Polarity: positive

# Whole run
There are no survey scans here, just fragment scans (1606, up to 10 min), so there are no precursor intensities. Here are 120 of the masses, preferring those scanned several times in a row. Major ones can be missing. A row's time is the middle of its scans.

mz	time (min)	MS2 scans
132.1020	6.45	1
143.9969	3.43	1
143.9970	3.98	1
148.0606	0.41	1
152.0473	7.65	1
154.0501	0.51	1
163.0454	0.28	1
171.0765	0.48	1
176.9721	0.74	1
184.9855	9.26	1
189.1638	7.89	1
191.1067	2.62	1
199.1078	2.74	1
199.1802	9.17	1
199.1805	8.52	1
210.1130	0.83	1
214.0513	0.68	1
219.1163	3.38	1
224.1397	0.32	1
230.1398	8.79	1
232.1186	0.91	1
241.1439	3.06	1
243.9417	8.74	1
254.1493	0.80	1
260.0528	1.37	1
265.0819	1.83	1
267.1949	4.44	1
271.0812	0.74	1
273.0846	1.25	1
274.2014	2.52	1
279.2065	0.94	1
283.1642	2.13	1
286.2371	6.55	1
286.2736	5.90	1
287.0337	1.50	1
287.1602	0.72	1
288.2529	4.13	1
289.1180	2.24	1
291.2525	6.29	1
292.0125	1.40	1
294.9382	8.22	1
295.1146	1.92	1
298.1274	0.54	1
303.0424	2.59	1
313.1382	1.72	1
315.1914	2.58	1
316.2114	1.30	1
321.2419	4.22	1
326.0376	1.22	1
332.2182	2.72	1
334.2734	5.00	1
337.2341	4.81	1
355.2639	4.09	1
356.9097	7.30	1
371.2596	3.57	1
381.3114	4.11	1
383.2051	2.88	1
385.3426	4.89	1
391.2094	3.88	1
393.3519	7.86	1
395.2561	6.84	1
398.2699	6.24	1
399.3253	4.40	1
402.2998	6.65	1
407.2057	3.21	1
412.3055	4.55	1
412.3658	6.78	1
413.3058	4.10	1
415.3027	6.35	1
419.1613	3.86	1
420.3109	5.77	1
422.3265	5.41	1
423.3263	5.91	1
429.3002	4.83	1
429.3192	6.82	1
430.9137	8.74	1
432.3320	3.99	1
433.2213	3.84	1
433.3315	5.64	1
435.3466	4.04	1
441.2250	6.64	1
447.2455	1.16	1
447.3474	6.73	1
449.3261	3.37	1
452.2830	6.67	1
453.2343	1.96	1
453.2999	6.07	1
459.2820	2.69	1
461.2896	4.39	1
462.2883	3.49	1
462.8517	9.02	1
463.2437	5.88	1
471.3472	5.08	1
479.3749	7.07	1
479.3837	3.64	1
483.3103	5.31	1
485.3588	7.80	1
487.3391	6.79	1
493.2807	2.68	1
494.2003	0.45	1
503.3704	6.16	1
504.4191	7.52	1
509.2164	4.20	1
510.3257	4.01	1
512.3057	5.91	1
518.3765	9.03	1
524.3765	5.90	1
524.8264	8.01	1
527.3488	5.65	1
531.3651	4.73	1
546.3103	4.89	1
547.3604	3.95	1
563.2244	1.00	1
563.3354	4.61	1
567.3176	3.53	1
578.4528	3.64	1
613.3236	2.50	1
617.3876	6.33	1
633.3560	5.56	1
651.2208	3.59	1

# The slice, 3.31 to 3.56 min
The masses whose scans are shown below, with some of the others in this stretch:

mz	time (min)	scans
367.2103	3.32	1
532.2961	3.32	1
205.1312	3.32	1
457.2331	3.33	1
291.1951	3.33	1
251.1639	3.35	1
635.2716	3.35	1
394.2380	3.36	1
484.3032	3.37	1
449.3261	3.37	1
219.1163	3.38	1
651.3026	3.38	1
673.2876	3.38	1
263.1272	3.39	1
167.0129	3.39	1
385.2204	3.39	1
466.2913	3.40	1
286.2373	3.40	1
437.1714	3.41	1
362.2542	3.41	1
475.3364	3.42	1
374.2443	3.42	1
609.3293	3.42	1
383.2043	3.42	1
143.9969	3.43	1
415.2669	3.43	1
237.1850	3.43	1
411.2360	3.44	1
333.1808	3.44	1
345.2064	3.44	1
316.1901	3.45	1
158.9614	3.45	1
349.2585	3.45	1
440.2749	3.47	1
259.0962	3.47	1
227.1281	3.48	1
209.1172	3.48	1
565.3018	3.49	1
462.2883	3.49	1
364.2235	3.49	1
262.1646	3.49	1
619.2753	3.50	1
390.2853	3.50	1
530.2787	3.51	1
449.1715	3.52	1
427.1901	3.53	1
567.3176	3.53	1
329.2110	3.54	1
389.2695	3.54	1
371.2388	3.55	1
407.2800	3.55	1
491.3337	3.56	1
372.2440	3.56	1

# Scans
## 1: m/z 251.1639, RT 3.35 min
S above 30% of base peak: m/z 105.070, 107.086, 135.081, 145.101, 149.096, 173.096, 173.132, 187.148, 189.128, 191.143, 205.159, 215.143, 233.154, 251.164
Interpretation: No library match. Formula: undetermined. Mass differences fit H2O to 233.154, 2 H2O to 215.143, C2H4O2 to 191.143, CH2O2 + H2O to 187.148. Low-mass fragments fit 173.132 C13H17+, 149.096 C10H13O+, 145.101 C11H13+, 107.086 C8H11+, 105.070 C8H9+.

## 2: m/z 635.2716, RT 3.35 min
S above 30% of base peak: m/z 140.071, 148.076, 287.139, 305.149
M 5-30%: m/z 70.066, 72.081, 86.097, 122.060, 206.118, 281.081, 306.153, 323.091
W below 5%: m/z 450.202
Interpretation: Ion C33H39N4O9+, likely [M+H]+ of C33H38N4O9; structure open.
Peaks:
- 70.066 = C4H8N+
- 72.081 = C4H10N+
- 86.097 = C5H12N+
- 122.060 = C7H8NO+
- 140.071 = C7H10NO2+
- 148.076 = C9H10NO+
- 206.118 = C12H16NO2+
- 287.139 = C16H19N2O3+
- 305.149 = C16H21N2O4+
- 450.202 = C25H28N3O5+

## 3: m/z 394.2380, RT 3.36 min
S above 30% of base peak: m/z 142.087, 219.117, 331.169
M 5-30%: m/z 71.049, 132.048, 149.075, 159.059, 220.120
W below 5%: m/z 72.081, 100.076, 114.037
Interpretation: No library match. Candidate ion formulas, none certain: C25H32NO3+ 0.44. Low-mass fragments fit 142.087 C7H12NO2+, 71.049 C4H7O+.

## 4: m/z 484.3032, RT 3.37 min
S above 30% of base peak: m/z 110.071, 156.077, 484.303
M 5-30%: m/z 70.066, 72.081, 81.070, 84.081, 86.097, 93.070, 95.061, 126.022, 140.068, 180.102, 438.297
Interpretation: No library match. Candidate ion formulas, none certain: C24H42N3O7+ 0.42. Mass differences fit CH2O2 to 438.297. Low-mass fragments fit 95.061 C5H7N2+, 93.070 C7H9+, 86.097 C5H12N+, 84.081 C5H10N+, 81.070 C6H9+, 72.081 C4H10N+, 70.066 C4H8N+. Commonly read as 86.097 (leucine or isoleucine immonium), 84.081 (lysine or pipecolate immonium), 70.066 (proline immonium), though other structures fit.

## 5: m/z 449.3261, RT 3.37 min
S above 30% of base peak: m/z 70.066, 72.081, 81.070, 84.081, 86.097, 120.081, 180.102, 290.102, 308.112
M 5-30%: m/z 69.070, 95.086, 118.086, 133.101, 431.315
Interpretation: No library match. Formula: undetermined. Mass differences fit H2O to 431.315. Low-mass fragments fit 133.101 C10H13+, 120.081 C8H10N+, 118.086 C5H12NO2+, 95.086 C7H11+, 86.097 C5H12N+, 84.081 C5H10N+, 81.070 C6H9+, 72.081 C4H10N+, 70.066 C4H8N+, 69.070 C5H9+. Commonly read as 120.081 (phenylalanine immonium), 86.097 (leucine or isoleucine immonium), 84.081 (lysine or pipecolate immonium), though other structures fit.

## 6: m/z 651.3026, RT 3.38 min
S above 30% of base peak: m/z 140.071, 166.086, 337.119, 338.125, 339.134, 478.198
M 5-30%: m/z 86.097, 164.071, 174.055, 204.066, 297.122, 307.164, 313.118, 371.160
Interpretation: Ion C34H43N4O9+, likely [M+H]+ of C34H42N4O9; structure open.
Peaks:
- 86.097 = C5H12N+
- 140.071 = C7H10NO2+
- 164.071 = C9H10NO2+
- 166.086 = C9H12NO2+
- 174.055 = C10H8NO2+
- 204.066 = C11H10NO3+
- 297.122 = C17H17N2O3+
- 307.164 = C16H23N2O4+
- 313.118 = C17H17N2O4+
- 337.119 = C19H17N2O4+
- 338.125 = C16H20NO7+
- 339.134 = C19H19N2O4+
- 371.160 = C20H23N2O5+
- 478.198 = C26H28N3O6+

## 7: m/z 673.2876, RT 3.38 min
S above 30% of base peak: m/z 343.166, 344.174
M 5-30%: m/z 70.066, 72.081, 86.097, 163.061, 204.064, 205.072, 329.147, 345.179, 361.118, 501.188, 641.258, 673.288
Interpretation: Ion C34H42N4NaO9+, likely [M+Na]+ of C34H42N4O9; structure open. Another ion of the same compound would help confirm this.
Peaks:
- 70.066 = C4H8N+
- 72.081 = C4H10N+
- 86.097 = C5H12N+
- 204.064 = C9H11NNaO3+
- 344.174 = C20H23N3NaO+
- 641.258 = C33H38N4NaO8+ (CH4O lost)
- 673.288 = C34H42N4NaO9+ (precursor)

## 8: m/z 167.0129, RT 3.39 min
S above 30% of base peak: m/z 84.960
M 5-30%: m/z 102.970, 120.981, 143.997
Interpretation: Likely inorganic or metal-containing ion.

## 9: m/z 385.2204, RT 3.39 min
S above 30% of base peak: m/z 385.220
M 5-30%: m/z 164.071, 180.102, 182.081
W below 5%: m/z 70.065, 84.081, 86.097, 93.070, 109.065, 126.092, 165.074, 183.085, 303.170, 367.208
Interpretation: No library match. Formula: undetermined. Low-mass fragments fit 126.092 C7H12NO+, 109.065 C7H9O+, 93.070 C7H9+, 86.097 C5H12N+, 84.081 C5H10N+, 70.065 C4H8N+. Commonly read as 86.097 (leucine or isoleucine immonium), 84.081 (lysine or pipecolate immonium), though other structures fit.

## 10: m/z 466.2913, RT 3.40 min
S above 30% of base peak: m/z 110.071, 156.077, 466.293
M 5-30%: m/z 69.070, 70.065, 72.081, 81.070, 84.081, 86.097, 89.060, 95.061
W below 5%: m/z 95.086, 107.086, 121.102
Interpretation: Ion formula probably C24H40N3O6+.
Peaks:
- 69.070 = C5H9+
- 70.065 = C4H8N+
- 72.081 = C4H10N+
- 81.070 = C6H9+
- 84.081 = C5H10N+
- 86.097 = C5H12N+
- 95.061 = C5H7N2+
- 95.086 = C7H11+
- 107.086 = C8H11+
- 110.071 = C5H8N3+
- 121.102 = C9H13+
- 156.077 = C6H10N3O2+
- 466.293 = C24H40N3O6+ (precursor)

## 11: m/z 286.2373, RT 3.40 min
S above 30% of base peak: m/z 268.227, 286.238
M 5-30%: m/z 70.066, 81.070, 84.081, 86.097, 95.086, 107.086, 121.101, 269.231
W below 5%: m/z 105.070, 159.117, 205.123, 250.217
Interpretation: Ion C16H32NO3+, likely [M+H]+ of C16H31NO3; structure open.
Possible structures for C16H31NO3 [M+H]+ (probability):
- 0.13 CC1NC(CCCCCCCCCC(=O)O)CCC1O (in silico)
- 0.87 something else
Peaks:
- 70.066 = C4H8N+
- 81.070 = C6H9+
- 84.081 = C5H10N+
- 86.097 = C5H12N+
- 95.086 = C7H11+
- 105.070 = C8H9+
- 107.086 = C8H11+
- 121.101 = C9H13+
- 250.217 = C16H28NO+ (2 H2O lost)
- 268.227 = C16H30NO2+ (H2O lost)
- 286.238 = C16H32NO3+ (precursor)

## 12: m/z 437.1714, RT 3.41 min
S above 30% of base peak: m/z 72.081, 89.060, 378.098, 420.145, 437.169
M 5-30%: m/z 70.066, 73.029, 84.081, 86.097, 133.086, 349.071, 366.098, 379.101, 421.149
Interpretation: Ion formula probably C24H25N2O6+.
Peaks:
- 70.066 = C4H8N+
- 72.081 = C4H10N+
- 73.029 = C3H5O2+
- 84.081 = C5H10N+
- 86.097 = C5H12N+
- 349.071 = C20H13O6+ (C4H12N2 lost)
- 366.098 = C20H16NO6+ (C4H9N lost)
- 378.098 = C21H16NO6+ (C3H9N lost)
- 420.145 = C24H22NO6+ (NH3 lost)
- 437.169 = C24H25N2O6+ (precursor)

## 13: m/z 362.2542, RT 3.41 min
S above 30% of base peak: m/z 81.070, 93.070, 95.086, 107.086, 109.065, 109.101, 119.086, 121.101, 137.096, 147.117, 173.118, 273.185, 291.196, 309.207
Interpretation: Ion formula C18H36NO6+; adduct and structure open.
Peaks:
- 81.070 = C6H9+
- 93.070 = C7H9+
- 95.086 = C7H11+
- 107.086 = C8H11+
- 109.065 = C7H9O+
- 109.101 = C8H13+
- 119.086 = C9H11+
- 121.101 = C9H13+
- 137.096 = C9H13O+
- 147.117 = C11H15+
- 173.118 = C9H17O3+
- 273.185 = C18H25O2+
- 291.196 = C18H27O3+
- 309.207 = C18H29O4+ (2 H2O + NH3 lost)

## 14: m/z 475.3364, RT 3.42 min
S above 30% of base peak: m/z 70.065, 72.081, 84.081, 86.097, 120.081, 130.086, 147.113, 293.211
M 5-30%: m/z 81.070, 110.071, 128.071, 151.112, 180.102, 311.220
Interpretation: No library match. Formula: undetermined. Low-mass fragments fit 151.112 C10H15O+, 147.113 C6H15N2O2+, 120.081 C8H10N+, 110.071 C5H8N3+, 86.097 C5H12N+, 84.081 C5H10N+, 81.070 C6H9+, 72.081 C4H10N+, 70.065 C4H8N+. Commonly read as 120.081 (phenylalanine immonium), 110.071 (histidine immonium), 86.097 (leucine or isoleucine immonium), though other structures fit.

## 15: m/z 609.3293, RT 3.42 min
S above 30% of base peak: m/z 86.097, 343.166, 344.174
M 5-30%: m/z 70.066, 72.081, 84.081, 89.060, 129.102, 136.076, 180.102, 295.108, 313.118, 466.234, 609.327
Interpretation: Ion formula probably C33H45N4O7+.
Peaks:
- 70.066 = C4H8N+
- 72.081 = C4H10N+
- 84.081 = C5H10N+
- 86.097 = C5H12N+
- 129.102 = C6H13N2O+
- 136.076 = C8H10NO+
- 180.102 = C10H14NO2+
- 295.108 = C17H15N2O3+
- 313.118 = C17H17N2O4+
- 343.166 = C19H23N2O4+
- 344.174 = C19H24N2O4+•
- 466.234 = C26H32N3O5+
- 609.327 = C33H45N4O7+ (precursor)

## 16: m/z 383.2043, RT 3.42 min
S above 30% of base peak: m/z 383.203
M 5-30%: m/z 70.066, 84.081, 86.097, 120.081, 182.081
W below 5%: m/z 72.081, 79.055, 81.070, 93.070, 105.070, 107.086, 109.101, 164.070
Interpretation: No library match. Formula: undetermined. Low-mass fragments fit 120.081 C8H10N+, 109.101 C8H13+, 107.086 C8H11+, 105.070 C8H9+, 93.070 C7H9+, 86.097 C5H12N+, 84.081 C5H10N+, 81.070 C6H9+, 79.055 C6H7+, 72.081 C4H10N+, 70.066 C4H8N+. Commonly read as 120.081 (phenylalanine immonium), 86.097 (leucine or isoleucine immonium), 84.081 (lysine or pipecolate immonium), though other structures fit.

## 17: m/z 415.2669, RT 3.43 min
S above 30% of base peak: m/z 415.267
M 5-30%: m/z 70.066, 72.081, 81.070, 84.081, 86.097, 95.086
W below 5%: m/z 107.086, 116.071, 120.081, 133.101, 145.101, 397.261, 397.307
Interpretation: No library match. Formula: undetermined. Low-mass fragments fit 145.101 C11H13+, 133.101 C10H13+, 120.081 C8H10N+, 116.071 C5H10NO2+, 107.086 C8H11+, 95.086 C7H11+, 86.097 C5H12N+, 84.081 C5H10N+, 81.070 C6H9+, 72.081 C4H10N+, 70.066 C4H8N+. Commonly read as 120.081 (phenylalanine immonium), 86.097 (leucine or isoleucine immonium), 84.081 (lysine or pipecolate immonium), though other structures fit.

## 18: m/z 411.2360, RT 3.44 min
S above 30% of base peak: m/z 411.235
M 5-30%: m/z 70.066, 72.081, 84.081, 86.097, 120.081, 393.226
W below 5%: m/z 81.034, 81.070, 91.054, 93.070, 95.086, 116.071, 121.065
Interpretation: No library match. Formula: undetermined. Mass differences fit H2O to 393.226. Low-mass fragments fit 120.081 C8H10N+, 116.071 C5H10NO2+, 95.086 C7H11+, 93.070 C7H9+, 91.054 C7H7+, 86.097 C5H12N+, 84.081 C5H10N+, 81.070 C6H9+, 81.034 C5H5O+, 72.081 C4H10N+, 70.066 C4H8N+. Commonly read as 120.081 (phenylalanine immonium), 91.054 (benzyl or tropylium), 86.097 (leucine or isoleucine immonium), though other structures fit.

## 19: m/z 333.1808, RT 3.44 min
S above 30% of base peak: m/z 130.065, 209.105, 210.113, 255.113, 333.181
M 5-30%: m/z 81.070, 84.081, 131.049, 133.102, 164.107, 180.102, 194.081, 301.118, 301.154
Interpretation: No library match. Candidate ion formulas, none certain: C18H25N2O4+ 0.89. Top candidate: [M+H]+ of C18H24N2O4. Under C18H25N2O4+: fragment formulas: 301.154 C17H21N2O3+, 255.113 C15H15N2O2+, 210.113 C11H16NO3+, 194.081 C10H12NO3+, 180.102 C10H14NO2+, 164.107 C10H14NO+, 133.102 C10H13+, 131.049 C9H7O+, 130.065 C9H8N+, 84.081 C5H10N+, 81.070 C6H9+. Mass differences fit CH4O to 301.154.

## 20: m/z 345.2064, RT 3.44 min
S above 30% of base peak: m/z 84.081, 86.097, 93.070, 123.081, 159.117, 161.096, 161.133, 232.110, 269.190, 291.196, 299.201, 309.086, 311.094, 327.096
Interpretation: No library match. Formula: undetermined. Mass differences fit CH2O2 to 299.201. Low-mass fragments fit 161.133 C12H17+, 159.117 C12H15+, 93.070 C7H9+, 86.097 C5H12N+, 84.081 C5H10N+. Commonly read as 86.097 (leucine or isoleucine immonium), 84.081 (lysine or pipecolate immonium), though other structures fit.

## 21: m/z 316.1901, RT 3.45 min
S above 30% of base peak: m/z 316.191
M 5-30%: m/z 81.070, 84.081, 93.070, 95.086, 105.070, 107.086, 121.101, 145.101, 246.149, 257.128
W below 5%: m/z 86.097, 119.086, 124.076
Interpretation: Ion formula probably C19H26NO3+. This spectrum alone may not be enough to confirm it.
Possible structures for C19H25NO3 [M+H]+ (probability):
- 0.17 Aculene A, CCC1=CC(=O)C2(C)C1=CC=C(C)CC2OC(=O)C1CCCN1
- 0.83 something else
Peaks:
- 81.070 = C6H9+
- 84.081 = C5H10N+
- 86.097 = C5H12N+
- 93.070 = C7H9+
- 95.086 = C7H11+
- 105.070 = C8H9+
- 107.086 = C8H11+
- 119.086 = C9H11+
- 121.101 = C9H13+
- 124.076 = C7H10NO+
- 145.101 = C11H13+
- 246.149 = C15H20NO2+ (C4H6O lost)
- 316.191 = C19H26NO3+ (precursor)

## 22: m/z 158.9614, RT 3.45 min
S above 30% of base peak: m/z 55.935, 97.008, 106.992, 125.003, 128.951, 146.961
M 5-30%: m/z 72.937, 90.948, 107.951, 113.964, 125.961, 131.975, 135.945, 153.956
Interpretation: Likely salt cluster ion.

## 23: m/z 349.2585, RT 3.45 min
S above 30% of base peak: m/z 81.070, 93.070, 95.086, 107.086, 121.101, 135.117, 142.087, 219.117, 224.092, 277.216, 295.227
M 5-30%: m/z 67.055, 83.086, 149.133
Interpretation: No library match. Formula: undetermined. Mass differences fit 3 H2O to 295.227. Low-mass fragments fit 149.133 C11H17+, 142.087 C7H12NO2+, 135.117 C10H15+, 121.101 C9H13+, 107.086 C8H11+, 95.086 C7H11+, 93.070 C7H9+, 83.086 C6H11+, 81.070 C6H9+, 67.055 C5H7+.

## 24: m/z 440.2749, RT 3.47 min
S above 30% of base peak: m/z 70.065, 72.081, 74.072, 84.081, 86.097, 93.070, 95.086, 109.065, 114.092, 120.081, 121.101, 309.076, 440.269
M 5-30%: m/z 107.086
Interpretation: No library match. Candidate ion formulas, none certain: C22H38N3O6+ 0.21. Low-mass fragments fit 121.101 C9H13+, 120.081 C8H10N+, 114.092 C6H12NO+, 109.065 C7H9O+, 107.086 C8H11+, 95.086 C7H11+, 93.070 C7H9+, 86.097 C5H12N+, 84.081 C5H10N+, 74.072 C2H8N3+, 72.081 C4H10N+, 70.065 C4H8N+. Commonly read as 120.081 (phenylalanine immonium), 86.097 (leucine or isoleucine immonium), 84.081 (lysine or pipecolate immonium), though other structures fit.

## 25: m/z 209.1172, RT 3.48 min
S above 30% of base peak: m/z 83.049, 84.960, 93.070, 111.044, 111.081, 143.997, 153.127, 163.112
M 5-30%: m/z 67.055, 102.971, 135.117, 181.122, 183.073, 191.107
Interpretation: Ion formula C12H17O3+; adduct and structure open. Possibly formed in the source.
Peaks:
- 67.055 = C5H7+
- 83.049 = C5H7O+
- 93.070 = C7H9+
- 111.044 = C6H7O2+ (C6H10O lost)
- 111.081 = C7H11O+ (C5H6O2 lost)
- 135.117 = C10H15+ (C2H2O3 lost)
- 153.127 = C10H17O+ (C2O2 lost)
- 163.112 = C11H15O+ (CH2O2 lost)
- 181.122 = C11H17O2+ (CO lost)
- 191.107 = C12H15O2+ (H2O lost)

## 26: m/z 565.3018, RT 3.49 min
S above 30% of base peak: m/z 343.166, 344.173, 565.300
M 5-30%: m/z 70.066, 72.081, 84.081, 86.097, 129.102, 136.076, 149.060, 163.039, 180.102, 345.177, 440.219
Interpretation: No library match. Formula: undetermined. Low-mass fragments fit 136.076 C8H10NO+, 86.097 C5H12N+, 84.081 C5H10N+, 72.081 C4H10N+, 70.066 C4H8N+.

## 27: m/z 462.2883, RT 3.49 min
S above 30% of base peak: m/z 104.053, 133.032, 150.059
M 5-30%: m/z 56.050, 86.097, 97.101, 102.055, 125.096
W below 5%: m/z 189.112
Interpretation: Ion formula probably C23H44NO6S+.
Peaks:
- 56.050 = C3H6N+
- 86.097 = C5H12N+
- 97.101 = C7H13+
- 102.055 = C4H8NO2+
- 104.053 = C4H10NS+
- 125.096 = C8H13O+
- 133.032 = C5H9O2S+
- 150.059 = C5H12NO2S+
- 189.112 = C9H17O4+

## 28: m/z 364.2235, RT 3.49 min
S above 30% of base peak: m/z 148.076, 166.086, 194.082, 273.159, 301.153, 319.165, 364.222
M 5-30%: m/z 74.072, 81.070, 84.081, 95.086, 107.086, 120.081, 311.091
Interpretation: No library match. Candidate ion formulas, none certain: C19H30N3O4+ 0.31. Mass differences fit C2H7N to 319.165, C3H9NO2 to 273.159. Low-mass fragments fit 120.081 C8H10N+, 107.086 C8H11+, 95.086 C7H11+, 84.081 C5H10N+, 81.070 C6H9+, 74.072 C2H8N3+. Commonly read as 84.081 (lysine or pipecolate immonium), though other structures fit.

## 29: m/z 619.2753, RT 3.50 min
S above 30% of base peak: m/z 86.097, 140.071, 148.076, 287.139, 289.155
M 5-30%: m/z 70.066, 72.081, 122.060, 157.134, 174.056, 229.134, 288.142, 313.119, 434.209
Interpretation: Ion C33H39N4O8+, likely [M+H]+ of C33H38N4O8; structure open. Likely class: Tetrapyrroles and derivatives.
Possible structures for C33H38N4O8 [M+H]+ (probability):
- 0.19 C=CC1=C(C)C(Cc2[nH]c(C3c4[nH]c(CC5NC(=O)C(C)=C5CCO)c(C)c4C(=O)C3C(=O)O)c(CCC(=O)O)c2C)NC1=O (in silico)
- 0.81 something else
Peaks:
- 70.066 = C4H8N+
- 72.081 = C4H10N+
- 86.097 = C5H12N+
- 122.060 = C7H8NO+
- 140.071 = C7H10NO2+
- 148.076 = C9H10NO+
- 157.134 = C8H17N2O+
- 174.056 = C10H8NO2+
- 229.134 = C14H17N2O+
- 287.139 = C16H19N2O3+
- 289.155 = C16H21N2O3+
- 313.119 = C17H17N2O4+

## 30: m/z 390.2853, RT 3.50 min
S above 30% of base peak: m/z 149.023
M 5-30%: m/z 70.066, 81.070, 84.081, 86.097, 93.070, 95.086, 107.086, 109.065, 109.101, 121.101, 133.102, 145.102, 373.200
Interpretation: Ion C20H40NO6+, likely [M+NH4]+ of C20H36O6; structure open.
Peaks:
- 81.070 = C6H9+
- 93.070 = C7H9+
- 95.086 = C7H11+
- 107.086 = C8H11+
- 109.065 = C7H9O+
- 109.101 = C8H13+
- 121.101 = C9H13+
- 133.102 = C10H13+
- 145.102 = C11H13+
- 149.023 = C8H5O3+

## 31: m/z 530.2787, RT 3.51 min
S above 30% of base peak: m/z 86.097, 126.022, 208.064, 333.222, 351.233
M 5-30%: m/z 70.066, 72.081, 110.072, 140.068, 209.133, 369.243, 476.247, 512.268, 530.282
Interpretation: Ion formula probably C26H44NO8S+. This spectrum alone may not be enough to confirm it.
Peaks:
- 70.066 = C4H8N+
- 72.081 = C4H10N+
- 86.097 = C5H12N+
- 126.022 = C2H8NO3S+
- 208.064 = C7H14NO4S+
- 209.133 = C16H17+
- 333.222 = C24H29O+
- 351.233 = C24H31O2+
- 369.243 = C24H33O3+
- 476.247 = C26H38NO5S+ (3 H2O lost)
- 512.268 = C26H42NO7S+ (H2O lost)
- 530.282 = C26H44NO8S+ (precursor)

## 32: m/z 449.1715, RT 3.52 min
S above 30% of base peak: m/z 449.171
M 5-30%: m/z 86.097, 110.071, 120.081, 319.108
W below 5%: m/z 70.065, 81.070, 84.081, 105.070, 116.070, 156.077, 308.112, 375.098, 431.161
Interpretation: Ion C20H30N2NaO6S+, likely [M+Na]+ of C20H30N2O6S; structure open. Another ion of the same compound would help confirm this.
Peaks:
- 70.065 = C4H8N+
- 81.070 = C6H9+
- 84.081 = C5H10N+
- 86.097 = C5H12N+
- 105.070 = C8H9+
- 116.070 = C5H10NO2+
- 120.081 = C8H10N+
- 319.108 = C14H20N2NaO3S+
- 375.098 = C16H20N2NaO5S+ (C4H10O lost)
- 431.161 = C20H28N2NaO5S+ (H2O lost)
- 449.171 = C20H30N2NaO6S+ (precursor)

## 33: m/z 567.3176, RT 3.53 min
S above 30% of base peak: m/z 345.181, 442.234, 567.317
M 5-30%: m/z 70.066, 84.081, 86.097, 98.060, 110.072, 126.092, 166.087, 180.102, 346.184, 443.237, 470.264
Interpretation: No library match. Formula: undetermined. Low-mass fragments fit 86.097 C5H12N+, 84.081 C5H10N+, 70.066 C4H8N+. Commonly read as 86.097 (leucine or isoleucine immonium), though other structures fit.

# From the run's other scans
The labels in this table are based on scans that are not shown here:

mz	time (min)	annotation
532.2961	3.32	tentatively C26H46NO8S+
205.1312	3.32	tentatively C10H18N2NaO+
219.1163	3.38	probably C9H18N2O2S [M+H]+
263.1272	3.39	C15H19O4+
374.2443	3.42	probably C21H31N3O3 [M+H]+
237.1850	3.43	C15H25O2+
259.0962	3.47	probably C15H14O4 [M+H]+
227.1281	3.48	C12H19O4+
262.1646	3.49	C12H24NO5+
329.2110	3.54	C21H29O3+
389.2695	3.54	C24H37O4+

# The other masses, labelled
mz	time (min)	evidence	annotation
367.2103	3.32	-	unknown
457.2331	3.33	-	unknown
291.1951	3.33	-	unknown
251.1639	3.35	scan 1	unknown
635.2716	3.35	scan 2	probably C33H38N4O9 [M+H]+
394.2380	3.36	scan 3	unknown
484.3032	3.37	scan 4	unknown
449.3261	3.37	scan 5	unknown
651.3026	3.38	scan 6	probably C34H42N4O9 [M+H]+
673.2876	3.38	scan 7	probably C34H42N4O9 [M+Na]+
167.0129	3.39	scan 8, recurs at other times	probably an inorganic or metal-containing ion (perhaps background, or a peak's tail)
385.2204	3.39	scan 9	unknown
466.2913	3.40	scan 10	tentatively C24H40N3O6+
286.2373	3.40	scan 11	probably C16H31NO3 [M+H]+
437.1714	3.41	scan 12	tentatively C24H25N2O6+
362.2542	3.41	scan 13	C18H36NO6+
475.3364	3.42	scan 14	unknown
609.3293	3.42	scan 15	tentatively C33H45N4O7+
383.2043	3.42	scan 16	unknown
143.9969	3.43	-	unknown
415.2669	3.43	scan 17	unknown
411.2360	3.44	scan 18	unknown
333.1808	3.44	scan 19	unknown
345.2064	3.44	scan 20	unknown
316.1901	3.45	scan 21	tentatively C19H26NO3+
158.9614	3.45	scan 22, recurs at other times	probably a salt cluster ion (perhaps background, or a peak's tail)
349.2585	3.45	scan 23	unknown
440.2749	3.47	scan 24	unknown
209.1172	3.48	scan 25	C12H17O3+
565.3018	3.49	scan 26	unknown
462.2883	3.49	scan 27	tentatively C23H44NO6S+
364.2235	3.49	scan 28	unknown
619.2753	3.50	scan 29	probably C33H38N4O8 [M+H]+
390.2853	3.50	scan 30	probably C20H36O6 [M+NH4]+
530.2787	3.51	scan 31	tentatively C26H44NO8S+
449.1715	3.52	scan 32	probably C20H30N2O6S [M+Na]+
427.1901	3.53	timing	probably [M+H]+ of the molecule that gives 449.1715 (C20H30N2O6S)
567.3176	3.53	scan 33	unknown
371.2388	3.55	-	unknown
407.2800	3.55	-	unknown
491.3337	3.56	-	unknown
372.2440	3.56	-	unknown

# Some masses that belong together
- At 3.52 min, 2 masses probably come from one molecule, C20H30N2O6S: 449.1715 [M+Na]+ and 427.1901 [M+H]+.